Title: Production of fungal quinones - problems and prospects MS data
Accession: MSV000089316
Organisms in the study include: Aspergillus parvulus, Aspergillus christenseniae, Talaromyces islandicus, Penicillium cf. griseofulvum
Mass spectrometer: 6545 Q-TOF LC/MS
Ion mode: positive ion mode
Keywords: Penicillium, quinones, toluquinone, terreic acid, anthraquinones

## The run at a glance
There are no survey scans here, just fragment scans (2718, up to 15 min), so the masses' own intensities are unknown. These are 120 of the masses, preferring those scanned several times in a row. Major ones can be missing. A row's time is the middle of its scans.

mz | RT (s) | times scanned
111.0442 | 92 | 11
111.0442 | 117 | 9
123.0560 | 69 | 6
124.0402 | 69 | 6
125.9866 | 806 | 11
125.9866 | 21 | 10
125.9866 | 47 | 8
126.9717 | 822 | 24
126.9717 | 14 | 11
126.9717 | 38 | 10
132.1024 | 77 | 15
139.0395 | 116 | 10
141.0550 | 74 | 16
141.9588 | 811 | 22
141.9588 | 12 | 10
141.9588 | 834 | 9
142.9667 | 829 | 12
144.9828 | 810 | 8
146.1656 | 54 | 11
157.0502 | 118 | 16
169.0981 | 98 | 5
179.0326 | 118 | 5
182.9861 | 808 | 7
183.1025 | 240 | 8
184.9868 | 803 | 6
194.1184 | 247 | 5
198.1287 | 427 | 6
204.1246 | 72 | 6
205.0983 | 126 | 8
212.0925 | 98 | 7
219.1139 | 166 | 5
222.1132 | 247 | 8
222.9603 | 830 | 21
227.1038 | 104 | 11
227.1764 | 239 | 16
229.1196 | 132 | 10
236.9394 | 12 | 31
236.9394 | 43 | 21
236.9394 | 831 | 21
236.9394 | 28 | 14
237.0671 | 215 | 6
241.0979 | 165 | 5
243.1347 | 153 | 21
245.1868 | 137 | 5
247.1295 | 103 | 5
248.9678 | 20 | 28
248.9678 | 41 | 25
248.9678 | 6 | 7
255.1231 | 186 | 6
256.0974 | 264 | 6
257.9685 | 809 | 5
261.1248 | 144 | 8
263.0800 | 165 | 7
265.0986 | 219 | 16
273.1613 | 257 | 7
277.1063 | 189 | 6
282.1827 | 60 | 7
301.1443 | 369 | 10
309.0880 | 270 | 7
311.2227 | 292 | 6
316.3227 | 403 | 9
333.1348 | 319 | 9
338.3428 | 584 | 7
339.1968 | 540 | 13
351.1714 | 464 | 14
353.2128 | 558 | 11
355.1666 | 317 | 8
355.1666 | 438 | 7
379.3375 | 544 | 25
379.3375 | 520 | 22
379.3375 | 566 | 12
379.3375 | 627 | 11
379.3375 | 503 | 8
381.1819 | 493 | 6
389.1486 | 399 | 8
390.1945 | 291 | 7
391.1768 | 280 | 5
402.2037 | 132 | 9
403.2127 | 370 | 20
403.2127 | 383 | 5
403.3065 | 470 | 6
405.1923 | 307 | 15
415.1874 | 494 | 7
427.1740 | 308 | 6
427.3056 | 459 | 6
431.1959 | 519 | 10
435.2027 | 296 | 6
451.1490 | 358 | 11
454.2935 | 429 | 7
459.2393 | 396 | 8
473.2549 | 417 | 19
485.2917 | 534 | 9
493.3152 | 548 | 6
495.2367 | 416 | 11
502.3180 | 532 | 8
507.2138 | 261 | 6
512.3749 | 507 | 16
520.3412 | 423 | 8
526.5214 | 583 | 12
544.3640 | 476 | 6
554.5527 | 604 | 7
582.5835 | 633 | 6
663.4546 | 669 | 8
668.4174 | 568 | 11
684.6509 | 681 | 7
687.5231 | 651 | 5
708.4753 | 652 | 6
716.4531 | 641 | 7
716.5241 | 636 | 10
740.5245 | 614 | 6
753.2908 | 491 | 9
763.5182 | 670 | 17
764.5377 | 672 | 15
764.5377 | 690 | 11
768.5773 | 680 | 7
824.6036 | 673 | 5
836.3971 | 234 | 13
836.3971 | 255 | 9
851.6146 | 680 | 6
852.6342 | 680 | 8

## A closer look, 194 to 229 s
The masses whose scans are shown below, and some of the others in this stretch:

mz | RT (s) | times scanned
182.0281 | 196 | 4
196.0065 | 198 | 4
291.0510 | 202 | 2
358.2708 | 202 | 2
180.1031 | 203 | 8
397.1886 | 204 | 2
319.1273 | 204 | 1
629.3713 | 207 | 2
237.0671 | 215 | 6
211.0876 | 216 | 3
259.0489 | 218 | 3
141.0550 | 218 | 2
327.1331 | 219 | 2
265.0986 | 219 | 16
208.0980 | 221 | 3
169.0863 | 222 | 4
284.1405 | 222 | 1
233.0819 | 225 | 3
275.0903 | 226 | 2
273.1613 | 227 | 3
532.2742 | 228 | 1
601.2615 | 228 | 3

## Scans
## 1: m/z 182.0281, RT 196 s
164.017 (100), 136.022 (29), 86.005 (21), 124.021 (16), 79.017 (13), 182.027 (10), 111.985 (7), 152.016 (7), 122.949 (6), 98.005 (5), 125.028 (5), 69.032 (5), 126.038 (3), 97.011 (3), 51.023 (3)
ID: Likely formula C8H7NO2S ([M+H]+, ion C8H8NO2S+). Confidence 0.85.
Peak assignments: m/z 69.032 C4H5O+ | m/z 79.017 C5H3O+ | m/z 86.005 C3H4NS+ | m/z 98.005 C4H4NS+ | m/z 111.985 C4H2NOS+ | m/z 124.021 C6H6NS+ | m/z 136.022 C7H6NS+ | m/z 152.016 C7H6NOS+ | m/z 164.017 C8H6NOS+ | m/z 182.027 C8H8NO2S+ precursor
Ranked candidates for C8H7NO2S [M+H]+: OCc1ccc(-c2nccs2)o1 (in silico) (0.21) | something else (0.79)

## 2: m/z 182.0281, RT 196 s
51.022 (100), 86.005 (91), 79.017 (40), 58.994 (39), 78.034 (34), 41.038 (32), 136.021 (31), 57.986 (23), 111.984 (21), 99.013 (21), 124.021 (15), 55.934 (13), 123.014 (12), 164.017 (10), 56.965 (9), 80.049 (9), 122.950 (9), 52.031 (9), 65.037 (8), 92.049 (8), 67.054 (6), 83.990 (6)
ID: Likely formula C8H7NO2S ([M+H]+, ion C8H8NO2S+). Confidence 0.97.
Peak assignments: m/z 41.038 C3H5+ | m/z 51.022 C4H3+ | m/z 58.994 C2H3S+ | m/z 67.054 C5H7+ | m/z 78.034 C5H4N+ | m/z 79.017 C5H3O+ | m/z 80.049 C5H6N+ | m/z 83.990 C3H2NS+ | m/z 86.005 C3H4NS+ | m/z 92.049 C6H6N+ | m/z 111.984 C4H2NOS+ | m/z 123.014 C6H5NS+• | m/z 124.021 C6H6NS+ | m/z 136.021 C7H6NS+
Ranked candidates for C8H7NO2S [M+H]+: OCc1ccc(-c2nccs2)o1 (in silico) (0.15) | [5-(1,2-thiazol-3-yl)furan-2-yl]methanol, OCc1ccc(-c2ccsn2)o1 (0.07) | something else (0.78)

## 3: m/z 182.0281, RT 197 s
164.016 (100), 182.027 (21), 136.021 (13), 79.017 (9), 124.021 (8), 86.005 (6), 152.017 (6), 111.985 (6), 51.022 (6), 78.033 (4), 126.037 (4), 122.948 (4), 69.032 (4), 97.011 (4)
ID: Likely formula C8H7NO2S ([M+H]+, ion C8H8NO2S+). Confidence 0.85.
Peak assignments: m/z 51.022 C4H3+ | m/z 78.033 C5H4N+ | m/z 79.017 C5H3O+ | m/z 86.005 C3H4NS+ | m/z 111.985 C4H2NOS+ | m/z 124.021 C6H6NS+ | m/z 126.037 C6H8NS+ | m/z 136.021 C7H6NS+ | m/z 152.017 C7H6NOS+ | m/z 164.016 C8H6NOS+ | m/z 182.027 C8H8NO2S+ precursor
Ranked candidates for C8H7NO2S [M+H]+: OCc1ccc(-c2nccs2)o1 (in silico) (0.21) | something else (0.79)

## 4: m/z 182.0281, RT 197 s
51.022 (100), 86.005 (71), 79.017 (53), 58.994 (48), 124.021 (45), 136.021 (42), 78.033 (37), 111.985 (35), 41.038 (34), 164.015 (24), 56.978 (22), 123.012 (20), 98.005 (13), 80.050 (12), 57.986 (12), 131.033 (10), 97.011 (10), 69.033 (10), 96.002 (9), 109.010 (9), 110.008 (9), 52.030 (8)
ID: The ion is C8H8NO2S+. Confidence 1.00.
Peak assignments: m/z 41.038 C3H5+ | m/z 51.022 C4H3+ | m/z 58.994 C2H3S+ | m/z 69.033 C4H5O+ | m/z 78.033 C5H4N+ | m/z 79.017 C5H3O+ | m/z 80.050 C5H6N+ | m/z 86.005 C3H4NS+ | m/z 97.011 C5H5S+ | m/z 98.005 C4H4NS+ | m/z 109.010 C6H5S+ | m/z 111.985 C4H2NOS+ | m/z 123.012 C6H5NS+• | m/z 124.021 C6H6NS+ | m/z 136.021 C7H6NS+ | m/z 164.015 C8H6NOS+

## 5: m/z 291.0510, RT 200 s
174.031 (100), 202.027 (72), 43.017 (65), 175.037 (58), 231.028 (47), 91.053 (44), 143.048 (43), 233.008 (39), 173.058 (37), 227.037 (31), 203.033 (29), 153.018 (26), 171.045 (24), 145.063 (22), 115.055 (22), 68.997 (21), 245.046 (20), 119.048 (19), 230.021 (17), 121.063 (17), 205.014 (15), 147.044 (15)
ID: The ion is C14H11O7+. Confidence 1.00.
Peak assignments: m/z 43.017 C2H3O+ | m/z 68.997 C3HO2+ | m/z 91.053 C7H7+ | m/z 115.055 C9H7+ | m/z 119.048 C8H7O+ | m/z 143.048 C10H7O+ | m/z 147.044 C9H7O2+ | m/z 153.018 C7H5O4+ | m/z 173.058 C11H9O2+ | m/z 174.031 C10H6O3+• | m/z 175.037 C10H7O3+ | m/z 202.027 C11H6O4+• | m/z 203.033 C11H7O4+ | m/z 231.028 C12H7O5+

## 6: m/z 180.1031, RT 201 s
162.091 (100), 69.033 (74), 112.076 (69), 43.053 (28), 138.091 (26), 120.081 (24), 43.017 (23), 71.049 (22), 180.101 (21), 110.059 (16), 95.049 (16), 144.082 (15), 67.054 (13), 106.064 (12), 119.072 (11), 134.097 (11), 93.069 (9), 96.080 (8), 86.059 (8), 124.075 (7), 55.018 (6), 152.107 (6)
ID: Likely formula C10H13NO2 ([M+H]+, ion C10H14NO2+). Confidence 0.81.
Peak assignments: m/z 43.017 C2H3O+ | m/z 43.053 C3H7+ | m/z 55.018 C3H3O+ | m/z 67.054 C5H7+ | m/z 69.033 C4H5O+ | m/z 71.049 C4H7O+ | m/z 93.069 C7H9+ | m/z 95.049 C6H7O+ | m/z 96.080 C6H10N+ | m/z 106.064 C7H8N+ | m/z 110.059 C6H8NO+ | m/z 112.076 C6H10NO+ | m/z 119.072 C8H9N+• | m/z 120.081 C8H10N+ | m/z 124.075 C7H10NO+ | m/z 134.097 C9H12N+ | m/z 138.091 C8H12NO+ | m/z 152.107 C9H14NO+ | m/z 162.091 C10H12NO+ | m/z 180.101 C10H14NO2+ precursor

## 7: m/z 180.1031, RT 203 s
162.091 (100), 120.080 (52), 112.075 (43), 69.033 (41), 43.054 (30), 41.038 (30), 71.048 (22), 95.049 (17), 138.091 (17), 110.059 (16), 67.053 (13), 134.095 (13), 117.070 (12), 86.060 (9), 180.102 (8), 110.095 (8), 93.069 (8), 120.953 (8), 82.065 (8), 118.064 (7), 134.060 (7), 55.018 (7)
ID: Likely formula C10H13NO2 ([M+H]+, ion C10H14NO2+). Confidence 0.91.
Peak assignments: m/z 41.038 C3H5+ | m/z 43.054 C3H7+ | m/z 55.018 C3H3O+ | m/z 67.053 C5H7+ | m/z 69.033 C4H5O+ | m/z 71.048 C4H7O+ | m/z 82.065 C5H8N+ | m/z 86.060 C4H8NO+ | m/z 93.069 C7H9+ | m/z 95.049 C6H7O+ | m/z 110.059 C6H8NO+ | m/z 110.095 C7H12N+ | m/z 112.075 C6H10NO+ | m/z 117.070 C9H9+ | m/z 118.064 C8H8N+ | m/z 120.080 C8H10N+ | m/z 134.060 C8H8NO+ | m/z 134.095 C9H12N+ | m/z 138.091 C8H12NO+ | m/z 162.091 C10H12NO+ | m/z 180.102 C10H14NO2+ precursor

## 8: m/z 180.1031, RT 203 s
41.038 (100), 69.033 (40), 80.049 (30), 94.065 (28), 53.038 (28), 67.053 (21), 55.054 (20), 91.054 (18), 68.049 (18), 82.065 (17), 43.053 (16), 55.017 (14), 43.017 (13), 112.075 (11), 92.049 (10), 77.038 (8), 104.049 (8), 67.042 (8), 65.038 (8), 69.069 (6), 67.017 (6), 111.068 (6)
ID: Likely formula C10H13NO2 ([M+H]+, ion C10H14NO2+). Confidence 0.83.
Peak assignments: m/z 41.038 C3H5+ | m/z 43.017 C2H3O+ | m/z 43.053 C3H7+ | m/z 53.038 C4H5+ | m/z 55.017 C3H3O+ | m/z 55.054 C4H7+ | m/z 65.038 C5H5+ | m/z 67.017 C4H3O+ | m/z 67.053 C5H7+ | m/z 68.049 C4H6N+ | m/z 69.033 C4H5O+ | m/z 69.069 C5H9+ | m/z 77.038 C6H5+ | m/z 80.049 C5H6N+ | m/z 82.065 C5H8N+ | m/z 91.054 C7H7+ | m/z 92.049 C6H6N+ | m/z 94.065 C6H8N+ | m/z 104.049 C7H6N+ | m/z 112.075 C6H10NO+

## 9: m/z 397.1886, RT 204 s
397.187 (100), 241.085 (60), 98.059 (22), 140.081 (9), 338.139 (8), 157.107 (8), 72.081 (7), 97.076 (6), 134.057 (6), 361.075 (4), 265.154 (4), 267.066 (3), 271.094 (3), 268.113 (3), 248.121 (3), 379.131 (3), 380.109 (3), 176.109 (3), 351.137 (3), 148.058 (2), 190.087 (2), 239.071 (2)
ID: Ion formula probably C21H25N4O4+. Confidence 0.59.
Peak assignments: m/z 72.081 C4H10N+ | m/z 97.076 C5H9N2+ | m/z 98.059 C5H8NO+ | m/z 140.081 C6H10N3O+ | m/z 157.107 C6H13N4O+ | m/z 241.085 C15H13O3+ | m/z 265.154 C14H21N2O3+ | m/z 268.113 C20H14N+ | m/z 338.139 C20H20NO4+ | m/z 397.187 C21H25N4O4+ precursor

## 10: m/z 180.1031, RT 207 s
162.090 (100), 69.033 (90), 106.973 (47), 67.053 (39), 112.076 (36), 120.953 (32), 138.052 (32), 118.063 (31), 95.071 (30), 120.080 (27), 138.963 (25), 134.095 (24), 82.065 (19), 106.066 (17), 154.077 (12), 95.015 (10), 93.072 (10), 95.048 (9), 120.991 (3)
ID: Likely formula C10H13NO2 ([M+H]+, ion C10H14NO2+). Confidence 0.93.
Peak assignments: m/z 67.053 C5H7+ | m/z 69.033 C4H5O+ | m/z 82.065 C5H8N+ | m/z 95.048 C6H7O+ | m/z 112.076 C6H10NO+ | m/z 120.080 C8H10N+ | m/z 134.095 C9H12N+ | m/z 162.090 C10H12NO+

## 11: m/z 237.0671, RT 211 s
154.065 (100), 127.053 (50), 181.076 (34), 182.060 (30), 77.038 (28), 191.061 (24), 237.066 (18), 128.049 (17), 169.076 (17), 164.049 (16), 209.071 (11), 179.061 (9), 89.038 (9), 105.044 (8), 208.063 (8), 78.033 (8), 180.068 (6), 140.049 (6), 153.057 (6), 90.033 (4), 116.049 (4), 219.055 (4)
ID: The ion is C14H9N2O2+. Confidence 1.00.
Peak assignments: m/z 77.038 C6H5+ | m/z 78.033 C5H4N+ | m/z 89.038 C7H5+ | m/z 90.033 C6H4N+ | m/z 105.044 C6H5N2+ | m/z 127.053 C10H7+ | m/z 128.049 C9H6N+ | m/z 140.049 C10H6N+ | m/z 154.065 C11H8N+ | m/z 179.061 C12H7N2+ | m/z 181.076 C12H9N2+ | m/z 182.060 C12H8NO+ | m/z 209.071 C13H9N2O+ | m/z 237.066 C14H9N2O2+ precursor

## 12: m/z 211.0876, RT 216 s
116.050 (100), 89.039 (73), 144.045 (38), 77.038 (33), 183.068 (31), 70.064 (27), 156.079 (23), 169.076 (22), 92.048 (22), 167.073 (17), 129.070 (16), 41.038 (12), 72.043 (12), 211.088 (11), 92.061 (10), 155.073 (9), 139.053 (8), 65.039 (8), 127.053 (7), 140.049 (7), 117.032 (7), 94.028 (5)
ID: Likely formula C13H10N2O ([M+H]+, ion C13H11N2O+). Confidence 0.96. Likely class: Quinolines and derivatives.
Peak assignments: m/z 41.038 C3H5+ | m/z 65.039 C5H5+ | m/z 72.043 C3H6NO+ | m/z 77.038 C6H5+ | m/z 89.039 C7H5+ | m/z 92.048 C6H6N+ | m/z 94.028 C5H4NO+ | m/z 116.050 C8H6N+ | m/z 117.032 C8H5O+ | m/z 127.053 C10H7+ | m/z 129.070 C10H9+ | m/z 139.053 C11H7+ | m/z 140.049 C10H6N+ | m/z 144.045 C9H6NO+ | m/z 167.073 C12H9N+• | m/z 169.076 C11H9N2+ | m/z 183.068 C12H9NO+• | m/z 211.088 C13H11N2O+ precursor
Ranked candidates for C13H10N2O [M+H]+: Penicinoline E, O=c1cc(-c2ccc[nH]2)[nH]c2ccccc12 (0.41) | O=c1c(-c2ccc[nH]2)c[nH]c2ccccc12 (in silico) (0.04) | something else (0.55)

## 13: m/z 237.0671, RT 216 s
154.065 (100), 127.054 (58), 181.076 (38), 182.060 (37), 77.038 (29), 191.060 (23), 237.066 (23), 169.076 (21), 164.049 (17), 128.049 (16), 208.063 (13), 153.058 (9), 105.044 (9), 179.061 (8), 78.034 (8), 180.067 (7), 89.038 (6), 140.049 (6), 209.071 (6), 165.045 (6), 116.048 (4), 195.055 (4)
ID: The ion is C14H9N2O2+. Confidence 1.00.
Peak assignments: m/z 77.038 C6H5+ | m/z 78.034 C5H4N+ | m/z 89.038 C7H5+ | m/z 105.044 C6H5N2+ | m/z 116.048 C8H6N+ | m/z 127.054 C10H7+ | m/z 128.049 C9H6N+ | m/z 140.049 C10H6N+ | m/z 154.065 C11H8N+ | m/z 179.061 C12H7N2+ | m/z 181.076 C12H9N2+ | m/z 182.060 C12H8NO+ | m/z 191.060 C13H7N2+ | m/z 195.055 C12H7N2O+ | m/z 208.063 C13H8N2O+• | m/z 209.071 C13H9N2O+ | m/z 237.066 C14H9N2O2+ precursor

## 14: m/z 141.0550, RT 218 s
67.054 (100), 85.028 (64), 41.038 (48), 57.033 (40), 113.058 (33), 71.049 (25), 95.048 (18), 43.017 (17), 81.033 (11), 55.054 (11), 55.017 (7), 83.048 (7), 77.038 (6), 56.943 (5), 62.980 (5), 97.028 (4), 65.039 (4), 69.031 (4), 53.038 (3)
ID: Likely formula C7H8O3 ([M+H]+, ion C7H9O3+). Confidence 0.86.
Peak assignments: m/z 41.038 C3H5+ | m/z 43.017 C2H3O+ | m/z 55.017 C3H3O+ | m/z 55.054 C4H7+ | m/z 57.033 C3H5O+ | m/z 67.054 C5H7+ | m/z 71.049 C4H7O+ | m/z 77.038 C6H5+ | m/z 81.033 C5H5O+ | m/z 83.048 C5H7O+ | m/z 85.028 C4H5O2+ | m/z 95.048 C6H7O+ | m/z 97.028 C5H5O2+ | m/z 113.058 C6H9O2+

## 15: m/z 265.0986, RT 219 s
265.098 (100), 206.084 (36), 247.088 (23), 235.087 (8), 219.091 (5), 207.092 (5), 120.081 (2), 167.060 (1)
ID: [M+H]+ of C16H12N2O2, probably Perlolyrine, OCc1ccc(-c2nccc3c2[nH]c2ccccc23)o1. Confidence 0.72.
Peak assignments: m/z 206.084 C14H10N2+• | m/z 207.092 C14H11N2+ | m/z 219.091 C15H11N2+ | m/z 235.087 C15H11N2O+ | m/z 265.098 C16H13N2O2+ precursor
Ranked candidates for C16H12N2O2 [M+H]+: Perlolyrine, OCc1ccc(-c2nccc3c2[nH]c2ccccc23)o1 (0.72) | something else (0.28)

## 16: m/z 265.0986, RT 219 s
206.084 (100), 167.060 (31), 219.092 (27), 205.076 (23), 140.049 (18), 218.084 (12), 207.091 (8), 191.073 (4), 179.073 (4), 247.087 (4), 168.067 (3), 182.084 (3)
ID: [M+H]+ of C16H12N2O2, probably Perlolyrine, OCc1ccc(-c2nccc3c2[nH]c2ccccc23)o1. Confidence 0.77.
Peak assignments: m/z 140.049 C10H6N+ | m/z 167.060 C11H7N2+ | m/z 205.076 C14H9N2+ | m/z 206.084 C14H10N2+• | m/z 207.091 C14H11N2+ | m/z 218.084 C15H10N2+• | m/z 219.092 C15H11N2+
Ranked candidates for C16H12N2O2 [M+H]+: Perlolyrine, OCc1ccc(-c2nccc3c2[nH]c2ccccc23)o1 (0.77) | [2-(9H-pyrido[3,4-b]indol-1-yl)furan-3-yl]methanol, OCc1ccoc1-c1nccc2c1[nH]c1ccccc12 (0.03) | something else (0.20)

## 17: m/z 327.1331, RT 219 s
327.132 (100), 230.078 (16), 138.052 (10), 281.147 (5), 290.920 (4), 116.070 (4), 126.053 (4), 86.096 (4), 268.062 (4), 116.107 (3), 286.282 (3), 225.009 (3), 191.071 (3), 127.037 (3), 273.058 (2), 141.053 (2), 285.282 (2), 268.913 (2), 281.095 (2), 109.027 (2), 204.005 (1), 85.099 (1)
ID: Ion formula probably C16H20N2NaO4+. Confidence 0.74. Likely class: Carboxylic acids and derivatives.
Peak assignments: m/z 86.096 C5H12N+ | m/z 109.027 C6H5O2+ | m/z 116.070 C5H10NO2+ | m/z 116.107 C6H14NO+ | m/z 126.053 C4H9NNaO2+ | m/z 127.037 C4H8NaO3+ | m/z 138.052 C5H9NNaO2+ | m/z 141.053 C5H10NaO3+ | m/z 230.078 C11H13NNaO3+ | m/z 327.132 C16H20N2NaO4+ precursor
Ranked candidates for C16H20N2O4 [M+Na]+: CC(=O)NC(Cc1ccccc1)C(=O)N1CCCC1C(=O)O (0.11) | something else (0.89)

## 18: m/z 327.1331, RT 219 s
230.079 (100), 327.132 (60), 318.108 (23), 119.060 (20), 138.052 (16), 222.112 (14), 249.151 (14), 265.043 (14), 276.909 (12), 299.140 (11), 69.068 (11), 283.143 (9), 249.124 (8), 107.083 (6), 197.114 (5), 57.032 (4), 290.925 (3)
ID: Likely formula C16H20N2O4 ([M+Na]+, ion C16H20N2NaO4+). A better scan would help confirm this. Confidence 0.71.
Peak assignments: m/z 57.032 C3H5O+ | m/z 119.060 C7H7N2+ | m/z 138.052 C5H9NNaO2+ | m/z 222.112 C12H16NO3+ | m/z 230.079 C11H13NNaO3+ | m/z 327.132 C16H20N2NaO4+ precursor
Ranked candidates for C16H20N2O4 [M+Na]+: CC(=O)NC(Cc1ccccc1)C(=O)N1CCCC1C(=O)O (0.07) | CC(NC(=O)Cc1ccccc1)C(=O)N1CCCC1C(=O)O (in silico) (0.06) | something else (0.87)

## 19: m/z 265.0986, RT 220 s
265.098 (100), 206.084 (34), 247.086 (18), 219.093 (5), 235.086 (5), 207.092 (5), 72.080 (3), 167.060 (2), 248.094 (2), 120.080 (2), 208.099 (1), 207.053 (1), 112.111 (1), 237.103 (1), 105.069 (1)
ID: [M+H]+ of C16H12N2O2, probably Perlolyrine, OCc1ccc(-c2nccc3c2[nH]c2ccccc23)o1. Confidence 0.72.
Peak assignments: m/z 167.060 C11H7N2+ | m/z 206.084 C14H10N2+• | m/z 207.092 C14H11N2+ | m/z 235.086 C15H11N2O+ | m/z 247.086 C16H11N2O+ | m/z 265.098 C16H13N2O2+ precursor
Ranked candidates for C16H12N2O2 [M+H]+: Perlolyrine, OCc1ccc(-c2nccc3c2[nH]c2ccccc23)o1 (0.72) | something else (0.28)

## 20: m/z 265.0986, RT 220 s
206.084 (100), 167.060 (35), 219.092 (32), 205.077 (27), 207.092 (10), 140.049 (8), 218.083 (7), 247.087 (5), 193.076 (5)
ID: [M+H]+ of C16H12N2O2, probably Perlolyrine, OCc1ccc(-c2nccc3c2[nH]c2ccccc23)o1. Confidence 0.77.
Peak assignments: m/z 140.049 C10H6N+ | m/z 167.060 C11H7N2+ | m/z 193.076 C13H9N2+ | m/z 205.077 C14H9N2+ | m/z 206.084 C14H10N2+• | m/z 207.092 C14H11N2+ | m/z 219.092 C15H11N2+ | m/z 247.087 C16H11N2O+
Ranked candidates for C16H12N2O2 [M+H]+: Perlolyrine, OCc1ccc(-c2nccc3c2[nH]c2ccccc23)o1 (0.77) | [2-(9H-pyrido[3,4-b]indol-1-yl)furan-3-yl]methanol, OCc1ccoc1-c1nccc2c1[nH]c1ccccc12 (0.03) | something else (0.20)

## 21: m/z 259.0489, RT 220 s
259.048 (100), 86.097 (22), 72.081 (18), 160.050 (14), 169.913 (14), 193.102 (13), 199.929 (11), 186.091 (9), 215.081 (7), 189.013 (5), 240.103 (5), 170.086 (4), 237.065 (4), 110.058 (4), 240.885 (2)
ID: The ion is C14H8N2NaO2+. Another ion of the same compound would help confirm this.

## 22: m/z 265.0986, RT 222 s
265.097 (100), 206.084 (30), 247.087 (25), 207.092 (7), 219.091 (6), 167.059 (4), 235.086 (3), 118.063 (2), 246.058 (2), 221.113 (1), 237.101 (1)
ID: [M+H]+ of C16H12N2O2, probably Perlolyrine, OCc1ccc(-c2nccc3c2[nH]c2ccccc23)o1. Confidence 0.72.
Peak assignments: m/z 167.059 C11H7N2+ | m/z 206.084 C14H10N2+• | m/z 207.092 C14H11N2+ | m/z 219.091 C15H11N2+ | m/z 235.086 C15H11N2O+ | m/z 247.087 C16H11N2O+ | m/z 265.097 C16H13N2O2+ precursor
Ranked candidates for C16H12N2O2 [M+H]+: Perlolyrine, OCc1ccc(-c2nccc3c2[nH]c2ccccc23)o1 (0.72) | something else (0.28)

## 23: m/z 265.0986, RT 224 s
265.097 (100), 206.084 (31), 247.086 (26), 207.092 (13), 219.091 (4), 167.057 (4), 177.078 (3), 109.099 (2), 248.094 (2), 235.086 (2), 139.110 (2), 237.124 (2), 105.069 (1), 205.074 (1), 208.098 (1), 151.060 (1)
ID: [M+H]+ of C16H12N2O2, probably Perlolyrine, OCc1ccc(-c2nccc3c2[nH]c2ccccc23)o1. Confidence 0.72.
Peak assignments: m/z 105.069 C8H9+ | m/z 206.084 C14H10N2+• | m/z 207.092 C14H11N2+ | m/z 219.091 C15H11N2+ | m/z 235.086 C15H11N2O+ | m/z 247.086 C16H11N2O+ | m/z 265.097 C16H13N2O2+ precursor
Ranked candidates for C16H12N2O2 [M+H]+: Perlolyrine, OCc1ccc(-c2nccc3c2[nH]c2ccccc23)o1 (0.72) | something else (0.28)

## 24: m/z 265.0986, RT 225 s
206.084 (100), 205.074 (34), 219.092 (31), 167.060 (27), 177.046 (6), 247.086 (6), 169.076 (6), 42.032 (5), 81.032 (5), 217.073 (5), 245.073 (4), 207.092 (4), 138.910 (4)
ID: [M+H]+ of C16H12N2O2, probably Perlolyrine, OCc1ccc(-c2nccc3c2[nH]c2ccccc23)o1. Confidence 0.75.
Peak assignments: m/z 81.032 C5H5O+ | m/z 167.060 C11H7N2+ | m/z 169.076 C11H9N2+ | m/z 205.074 C14H9N2+ | m/z 206.084 C14H10N2+• | m/z 207.092 C14H11N2+ | m/z 219.092 C15H11N2+ | m/z 247.086 C16H11N2O+
Ranked candidates for C16H12N2O2 [M+H]+: Perlolyrine, OCc1ccc(-c2nccc3c2[nH]c2ccccc23)o1 (0.75) | [2-(9H-pyrido[3,4-b]indol-1-yl)furan-3-yl]methanol, OCc1ccoc1-c1nccc2c1[nH]c1ccccc12 (0.03) | something else (0.22)

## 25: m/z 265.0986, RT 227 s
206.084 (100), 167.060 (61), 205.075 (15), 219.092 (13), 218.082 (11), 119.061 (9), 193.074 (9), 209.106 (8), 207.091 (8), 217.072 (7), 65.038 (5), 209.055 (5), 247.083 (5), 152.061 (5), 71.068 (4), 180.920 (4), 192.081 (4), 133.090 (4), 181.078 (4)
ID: [M+H]+ of C16H12N2O2, probably Perlolyrine, OCc1ccc(-c2nccc3c2[nH]c2ccccc23)o1. Confidence 0.75.
Peak assignments: m/z 65.038 C5H5+ | m/z 119.061 C7H7N2+ | m/z 167.060 C11H7N2+ | m/z 192.081 C14H10N+ | m/z 193.074 C13H9N2+ | m/z 205.075 C14H9N2+ | m/z 206.084 C14H10N2+• | m/z 207.091 C14H11N2+ | m/z 209.106 C14H13N2+ | m/z 218.082 C15H10N2+• | m/z 219.092 C15H11N2+
Ranked candidates for C16H12N2O2 [M+H]+: Perlolyrine, OCc1ccc(-c2nccc3c2[nH]c2ccccc23)o1 (0.75) | [2-(9H-pyrido[3,4-b]indol-1-yl)furan-3-yl]methanol, OCc1ccoc1-c1nccc2c1[nH]c1ccccc12 (0.03) | something else (0.22)

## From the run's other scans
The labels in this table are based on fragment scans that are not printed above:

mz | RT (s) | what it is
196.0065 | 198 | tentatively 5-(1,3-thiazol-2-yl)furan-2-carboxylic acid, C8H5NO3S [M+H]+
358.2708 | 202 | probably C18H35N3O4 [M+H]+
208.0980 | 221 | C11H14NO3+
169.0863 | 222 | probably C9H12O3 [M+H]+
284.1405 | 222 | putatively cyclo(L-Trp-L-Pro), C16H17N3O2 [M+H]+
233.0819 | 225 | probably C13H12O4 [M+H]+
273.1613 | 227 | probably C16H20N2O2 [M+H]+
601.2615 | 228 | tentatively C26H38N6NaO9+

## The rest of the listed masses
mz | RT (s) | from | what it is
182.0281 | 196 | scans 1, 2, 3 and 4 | probably C8H7NO2S [M+H]+
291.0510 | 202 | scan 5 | C14H11O7+
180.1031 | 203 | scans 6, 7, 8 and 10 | probably C10H13NO2 [M+H]+
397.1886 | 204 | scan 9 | tentatively C21H25N4O4+
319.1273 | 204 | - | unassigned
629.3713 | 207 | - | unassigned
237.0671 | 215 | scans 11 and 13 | C14H9N2O2+
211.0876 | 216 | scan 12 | probably C13H10N2O [M+H]+
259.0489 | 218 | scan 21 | probably C14H8N2NaO2+
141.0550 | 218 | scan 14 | probably C7H8O3 [M+H]+
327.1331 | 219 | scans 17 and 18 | probably C16H20N2O4 [M+Na]+
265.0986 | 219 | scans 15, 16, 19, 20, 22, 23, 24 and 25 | likely Perlolyrine, C16H12N2O2 [M+H]+
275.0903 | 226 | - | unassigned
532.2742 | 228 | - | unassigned